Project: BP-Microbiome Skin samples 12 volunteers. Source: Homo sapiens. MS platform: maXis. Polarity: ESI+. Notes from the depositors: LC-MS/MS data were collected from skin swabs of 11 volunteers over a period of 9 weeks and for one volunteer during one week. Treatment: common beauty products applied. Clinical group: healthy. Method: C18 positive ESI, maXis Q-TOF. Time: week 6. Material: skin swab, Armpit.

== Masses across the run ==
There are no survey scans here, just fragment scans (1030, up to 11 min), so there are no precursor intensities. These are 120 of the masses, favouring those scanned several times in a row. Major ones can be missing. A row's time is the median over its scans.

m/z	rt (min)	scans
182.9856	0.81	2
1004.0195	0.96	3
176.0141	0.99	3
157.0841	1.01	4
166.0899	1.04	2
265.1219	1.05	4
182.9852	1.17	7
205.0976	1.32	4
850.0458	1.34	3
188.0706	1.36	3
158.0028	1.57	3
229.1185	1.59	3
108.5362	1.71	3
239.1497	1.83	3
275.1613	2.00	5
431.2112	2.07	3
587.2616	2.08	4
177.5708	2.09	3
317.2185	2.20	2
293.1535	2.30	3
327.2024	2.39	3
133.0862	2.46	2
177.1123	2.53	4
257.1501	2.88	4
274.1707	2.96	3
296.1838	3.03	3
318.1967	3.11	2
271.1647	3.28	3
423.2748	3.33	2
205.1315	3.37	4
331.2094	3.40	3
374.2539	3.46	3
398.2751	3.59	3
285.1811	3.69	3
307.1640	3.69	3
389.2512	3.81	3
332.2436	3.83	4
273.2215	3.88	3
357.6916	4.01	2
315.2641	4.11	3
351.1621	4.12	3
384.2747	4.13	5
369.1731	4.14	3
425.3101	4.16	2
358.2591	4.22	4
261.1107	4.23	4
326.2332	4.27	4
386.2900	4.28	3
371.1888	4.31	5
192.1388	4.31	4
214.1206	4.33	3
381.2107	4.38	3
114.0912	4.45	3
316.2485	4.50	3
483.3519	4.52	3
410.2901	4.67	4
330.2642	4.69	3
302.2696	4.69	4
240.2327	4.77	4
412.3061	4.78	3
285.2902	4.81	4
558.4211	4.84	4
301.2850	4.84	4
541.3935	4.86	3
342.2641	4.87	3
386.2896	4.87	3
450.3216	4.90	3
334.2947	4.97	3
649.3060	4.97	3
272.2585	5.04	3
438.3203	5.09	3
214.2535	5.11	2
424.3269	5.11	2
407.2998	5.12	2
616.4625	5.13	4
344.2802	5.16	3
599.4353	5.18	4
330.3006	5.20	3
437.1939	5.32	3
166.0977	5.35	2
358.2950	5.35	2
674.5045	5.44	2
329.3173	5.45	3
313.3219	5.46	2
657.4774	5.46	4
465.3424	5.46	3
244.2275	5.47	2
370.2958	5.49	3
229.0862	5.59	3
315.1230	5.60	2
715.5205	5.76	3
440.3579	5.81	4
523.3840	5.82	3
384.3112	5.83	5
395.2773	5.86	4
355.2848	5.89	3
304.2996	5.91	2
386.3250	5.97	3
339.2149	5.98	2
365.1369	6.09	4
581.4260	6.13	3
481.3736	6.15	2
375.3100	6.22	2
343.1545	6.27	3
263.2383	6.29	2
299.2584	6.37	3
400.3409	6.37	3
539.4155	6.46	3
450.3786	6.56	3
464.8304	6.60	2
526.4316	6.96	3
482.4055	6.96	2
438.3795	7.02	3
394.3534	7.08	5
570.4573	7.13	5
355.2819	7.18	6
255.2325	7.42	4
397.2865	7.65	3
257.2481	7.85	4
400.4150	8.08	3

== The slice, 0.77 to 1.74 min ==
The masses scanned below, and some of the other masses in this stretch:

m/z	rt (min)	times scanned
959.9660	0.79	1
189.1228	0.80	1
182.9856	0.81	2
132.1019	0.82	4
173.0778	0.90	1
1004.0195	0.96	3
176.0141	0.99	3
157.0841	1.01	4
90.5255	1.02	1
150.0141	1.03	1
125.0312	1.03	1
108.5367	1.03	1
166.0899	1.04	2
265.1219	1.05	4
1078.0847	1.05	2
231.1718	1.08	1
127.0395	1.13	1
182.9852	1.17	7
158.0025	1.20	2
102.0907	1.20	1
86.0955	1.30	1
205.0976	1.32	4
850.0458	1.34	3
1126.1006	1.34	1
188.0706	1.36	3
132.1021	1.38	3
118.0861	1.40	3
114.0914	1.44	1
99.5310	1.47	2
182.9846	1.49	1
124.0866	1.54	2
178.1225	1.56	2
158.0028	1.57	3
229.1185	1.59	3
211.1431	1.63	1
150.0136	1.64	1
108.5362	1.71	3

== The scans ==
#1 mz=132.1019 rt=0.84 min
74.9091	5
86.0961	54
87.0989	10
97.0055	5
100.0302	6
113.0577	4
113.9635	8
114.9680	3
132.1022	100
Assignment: C6H14NO2+; most likely C6H13NO2 as [M+H]+. No structure assigned. Likely class: Carboxylic acids and derivatives. A better scan would help confirm this.
Fragment ions:
132.1022: precursor
86.0961: C5H12N+ (CH2O2 lost)
Chance of each structure for C6H13NO2 [M+H]+:
Leucine, CC(C)CC(N)C(=O)O: 19%
Isoleucine, CCC(C)C(N)C(=O)O: 4%
not listed: 77%

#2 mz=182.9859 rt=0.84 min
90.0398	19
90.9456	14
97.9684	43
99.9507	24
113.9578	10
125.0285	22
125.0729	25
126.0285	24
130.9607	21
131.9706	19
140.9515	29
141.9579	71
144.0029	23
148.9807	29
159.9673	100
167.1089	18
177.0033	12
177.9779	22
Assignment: Reads as inorganic or metal-containing ion. A better scan would help confirm this.

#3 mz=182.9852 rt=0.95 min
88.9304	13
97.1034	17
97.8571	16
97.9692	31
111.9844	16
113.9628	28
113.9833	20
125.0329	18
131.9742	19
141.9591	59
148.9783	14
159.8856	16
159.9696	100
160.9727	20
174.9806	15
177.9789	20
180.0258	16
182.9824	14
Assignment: Reads as inorganic or metal-containing ion.

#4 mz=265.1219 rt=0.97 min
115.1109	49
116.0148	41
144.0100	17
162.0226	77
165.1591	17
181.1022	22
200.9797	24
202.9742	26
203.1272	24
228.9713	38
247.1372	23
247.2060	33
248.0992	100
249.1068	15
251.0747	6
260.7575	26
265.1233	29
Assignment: Ion formula probably C10H21N2O4S+. A better scan would help confirm this.

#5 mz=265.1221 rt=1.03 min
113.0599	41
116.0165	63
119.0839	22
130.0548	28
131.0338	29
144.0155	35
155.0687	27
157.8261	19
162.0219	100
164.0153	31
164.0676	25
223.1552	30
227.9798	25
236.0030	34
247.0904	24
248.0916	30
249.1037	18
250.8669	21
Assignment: Ion formula probably C10H21N2O4S+. A better scan would help confirm this.

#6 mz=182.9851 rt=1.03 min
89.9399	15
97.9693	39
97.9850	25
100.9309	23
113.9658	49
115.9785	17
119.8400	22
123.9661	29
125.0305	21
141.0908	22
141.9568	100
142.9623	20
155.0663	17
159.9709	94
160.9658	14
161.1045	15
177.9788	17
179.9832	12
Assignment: Reads as inorganic or metal-containing ion.

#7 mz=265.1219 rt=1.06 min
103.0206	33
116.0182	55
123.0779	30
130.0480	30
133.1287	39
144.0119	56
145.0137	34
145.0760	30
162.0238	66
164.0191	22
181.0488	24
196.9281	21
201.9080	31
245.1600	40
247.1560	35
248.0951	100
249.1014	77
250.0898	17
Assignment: Ion formula probably C10H21N2O4S+. A better scan would help confirm this.

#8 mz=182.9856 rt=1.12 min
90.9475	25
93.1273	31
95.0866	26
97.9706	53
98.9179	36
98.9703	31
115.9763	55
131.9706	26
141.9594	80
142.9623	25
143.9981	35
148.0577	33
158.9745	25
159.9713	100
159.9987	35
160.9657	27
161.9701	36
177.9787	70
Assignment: Reads as inorganic or metal-containing ion. A better scan would help confirm this.

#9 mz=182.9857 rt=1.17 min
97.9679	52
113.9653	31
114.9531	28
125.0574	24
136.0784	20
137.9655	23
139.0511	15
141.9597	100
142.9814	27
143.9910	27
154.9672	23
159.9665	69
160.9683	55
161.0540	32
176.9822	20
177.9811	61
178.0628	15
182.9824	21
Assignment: Reads as inorganic or metal-containing ion. A better scan would help confirm this.

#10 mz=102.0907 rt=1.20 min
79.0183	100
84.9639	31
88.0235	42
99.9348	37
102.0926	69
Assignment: Ion formula probably C5H12NO+. A better scan would help confirm this. Much of the strong signal is not assigned to this ion.

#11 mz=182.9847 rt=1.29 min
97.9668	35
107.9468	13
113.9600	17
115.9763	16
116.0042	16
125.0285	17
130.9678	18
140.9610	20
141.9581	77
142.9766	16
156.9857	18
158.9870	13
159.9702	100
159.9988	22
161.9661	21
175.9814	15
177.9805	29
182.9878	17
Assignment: Reads as inorganic or metal-containing ion.

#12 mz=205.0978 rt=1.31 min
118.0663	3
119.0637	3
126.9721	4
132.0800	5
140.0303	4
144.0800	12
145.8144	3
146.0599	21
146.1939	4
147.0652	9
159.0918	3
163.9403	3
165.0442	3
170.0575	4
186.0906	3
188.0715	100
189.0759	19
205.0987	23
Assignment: Likely Tryptophan, NC(Cc1c[nH]c2ccccc12)C(=O)O (C11H12N2O2, [M+H]+). Likely class: Indoles and derivatives. A better scan would help confirm this.
Fragment ions:
205.0987: precursor
188.0715: C11H10NO2+ (NH3 lost)
146.0599: C9H8NO+ (C2H5NO lost)
144.0800: C10H10N+ (CH3NO2 lost)
132.0800: C9H10N+ (C2H3NO2 lost)
Chance of each structure for C11H12N2O2 [M+H]+:
Tryptophan, NC(Cc1c[nH]c2ccccc12)C(=O)O: 87%
not listed: 13%

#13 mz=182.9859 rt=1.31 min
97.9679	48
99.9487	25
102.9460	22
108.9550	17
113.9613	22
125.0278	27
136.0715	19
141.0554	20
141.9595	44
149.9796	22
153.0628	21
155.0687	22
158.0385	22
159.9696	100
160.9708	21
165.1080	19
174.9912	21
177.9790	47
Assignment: Reads as inorganic or metal-containing ion. A better scan would help confirm this.

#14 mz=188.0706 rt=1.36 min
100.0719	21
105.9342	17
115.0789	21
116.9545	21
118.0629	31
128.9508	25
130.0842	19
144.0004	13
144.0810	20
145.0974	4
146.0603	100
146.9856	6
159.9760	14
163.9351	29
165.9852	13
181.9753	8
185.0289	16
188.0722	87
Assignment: Elutes with scan 12, and together they fit one molecule, C11H12N2O2, as [M+H]+ there and [M+H-NH3]+ here. The ion is then C11H10NO2+.

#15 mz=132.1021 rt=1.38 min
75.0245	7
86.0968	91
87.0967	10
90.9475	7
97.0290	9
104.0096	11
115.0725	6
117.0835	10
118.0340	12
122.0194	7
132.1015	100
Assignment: C6H14NO2+; most likely C6H13NO2 as [M+H]+. No structure assigned. Likely class: Carboxylic acids and derivatives. A better scan would help confirm this.
Fragment ions:
132.1015: precursor
86.0968: C5H12N+ (CH2O2 lost)
Chance of each structure for C6H13NO2 [M+H]+:
Leucine, CC(C)CC(N)C(=O)O: 14%
Isoleucine, CCC(C)C(N)C(=O)O: 4%
not listed: 82%

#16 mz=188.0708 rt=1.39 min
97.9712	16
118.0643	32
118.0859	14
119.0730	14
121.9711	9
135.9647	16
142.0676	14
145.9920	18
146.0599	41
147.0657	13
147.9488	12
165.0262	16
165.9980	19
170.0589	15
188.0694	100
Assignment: Elutes with scan 12, and the two masses fit one molecule, C11H12N2O2, as [M+H]+ there and [M+H-NH3]+ here. The ion is then C11H10NO2+.

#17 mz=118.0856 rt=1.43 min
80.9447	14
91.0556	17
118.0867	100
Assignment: Ion formula probably C5H12NO2+. A better scan would help confirm this.

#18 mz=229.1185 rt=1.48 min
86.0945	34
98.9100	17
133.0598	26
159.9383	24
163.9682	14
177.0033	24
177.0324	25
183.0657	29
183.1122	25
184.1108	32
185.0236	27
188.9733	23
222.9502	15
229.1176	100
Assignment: Composition C10H17N2O4+; not identified further. A better scan would help confirm this.

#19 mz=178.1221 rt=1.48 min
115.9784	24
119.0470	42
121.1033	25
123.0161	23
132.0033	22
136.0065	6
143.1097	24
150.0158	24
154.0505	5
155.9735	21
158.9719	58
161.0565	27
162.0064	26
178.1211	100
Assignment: Ion formula probably C11H16NO+. A better scan would help confirm this. Much of the strong signal is not assigned to this ion.

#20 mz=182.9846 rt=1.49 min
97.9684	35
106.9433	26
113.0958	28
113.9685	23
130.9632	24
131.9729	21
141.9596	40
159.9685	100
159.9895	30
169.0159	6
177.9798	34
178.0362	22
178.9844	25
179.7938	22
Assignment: Reads as inorganic or metal-containing ion.

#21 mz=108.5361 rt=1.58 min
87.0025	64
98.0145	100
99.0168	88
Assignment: Reads as inorganic or metal-containing ion. A better scan would help confirm this.

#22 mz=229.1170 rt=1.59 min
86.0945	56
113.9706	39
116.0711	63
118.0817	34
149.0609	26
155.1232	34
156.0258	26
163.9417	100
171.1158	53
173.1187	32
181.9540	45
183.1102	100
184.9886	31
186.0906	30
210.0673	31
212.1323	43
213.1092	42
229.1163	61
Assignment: Composition C10H17N2O4+; not identified further. A better scan would help confirm this. Much of the strong signal is not assigned to this ion.

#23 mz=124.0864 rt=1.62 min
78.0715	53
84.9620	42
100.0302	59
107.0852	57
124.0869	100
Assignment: Ion formula probably C6H10N3+.

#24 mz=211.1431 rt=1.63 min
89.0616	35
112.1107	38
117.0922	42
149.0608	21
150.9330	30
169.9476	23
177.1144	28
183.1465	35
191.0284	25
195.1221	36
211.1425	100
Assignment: Ion formula probably C11H19N2O2+. A better scan would help confirm this.

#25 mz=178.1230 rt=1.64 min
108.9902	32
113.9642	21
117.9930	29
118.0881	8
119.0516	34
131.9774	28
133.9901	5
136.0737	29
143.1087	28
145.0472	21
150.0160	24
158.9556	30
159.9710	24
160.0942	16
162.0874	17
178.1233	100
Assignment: Ion formula probably C11H16NO+. A better scan would help confirm this. Much of the strong signal is not assigned to this ion.

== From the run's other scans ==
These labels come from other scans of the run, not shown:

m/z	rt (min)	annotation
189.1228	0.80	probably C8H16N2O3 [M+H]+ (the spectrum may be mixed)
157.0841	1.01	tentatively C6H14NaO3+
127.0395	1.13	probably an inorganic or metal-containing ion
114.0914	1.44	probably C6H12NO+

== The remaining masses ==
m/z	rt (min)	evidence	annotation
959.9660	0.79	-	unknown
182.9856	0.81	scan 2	probably an inorganic or metal-containing ion
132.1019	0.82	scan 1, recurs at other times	probably C6H13NO2 [M+H]+ (perhaps background, or a peak's tail)
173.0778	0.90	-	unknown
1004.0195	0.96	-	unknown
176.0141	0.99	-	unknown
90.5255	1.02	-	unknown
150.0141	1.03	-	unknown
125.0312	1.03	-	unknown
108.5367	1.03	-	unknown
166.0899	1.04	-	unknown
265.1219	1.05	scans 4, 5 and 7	tentatively C10H21N2O4S+
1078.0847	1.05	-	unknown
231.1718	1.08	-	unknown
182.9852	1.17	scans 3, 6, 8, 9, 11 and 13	probably an inorganic or metal-containing ion
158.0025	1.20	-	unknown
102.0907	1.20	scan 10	tentatively C5H12NO+ (the spectrum may be mixed)
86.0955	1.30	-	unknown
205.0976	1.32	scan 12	likely Tryptophan, C11H12N2O2 [M+H]+
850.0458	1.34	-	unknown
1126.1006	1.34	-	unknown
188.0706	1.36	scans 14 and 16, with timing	probably [M+H-NH3]+ of the molecule that gives 205.0976 (likely Tryptophan)
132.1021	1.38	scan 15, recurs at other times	probably C6H13NO2 [M+H]+ (perhaps background, or a peak's tail)
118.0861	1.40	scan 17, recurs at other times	tentatively C5H12NO2+ (perhaps background, or a peak's tail)
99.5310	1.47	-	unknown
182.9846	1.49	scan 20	probably an inorganic or metal-containing ion
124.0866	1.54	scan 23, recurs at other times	tentatively C6H10N3+ (perhaps background, or a peak's tail)
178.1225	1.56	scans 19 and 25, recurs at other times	tentatively C11H16NO+ (the spectrum may be mixed) (perhaps background, or a peak's tail)
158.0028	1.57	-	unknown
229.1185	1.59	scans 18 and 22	probably C10H17N2O4+
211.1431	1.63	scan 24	tentatively C11H19N2O2+
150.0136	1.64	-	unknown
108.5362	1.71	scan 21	probably an inorganic or metal-containing ion

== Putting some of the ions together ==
- At 1.32 min, 2 masses probably come from one molecule, likely Tryptophan (C11H12N2O2): 205.0976 [M+H]+ and 188.0706 [M+H-NH3]+.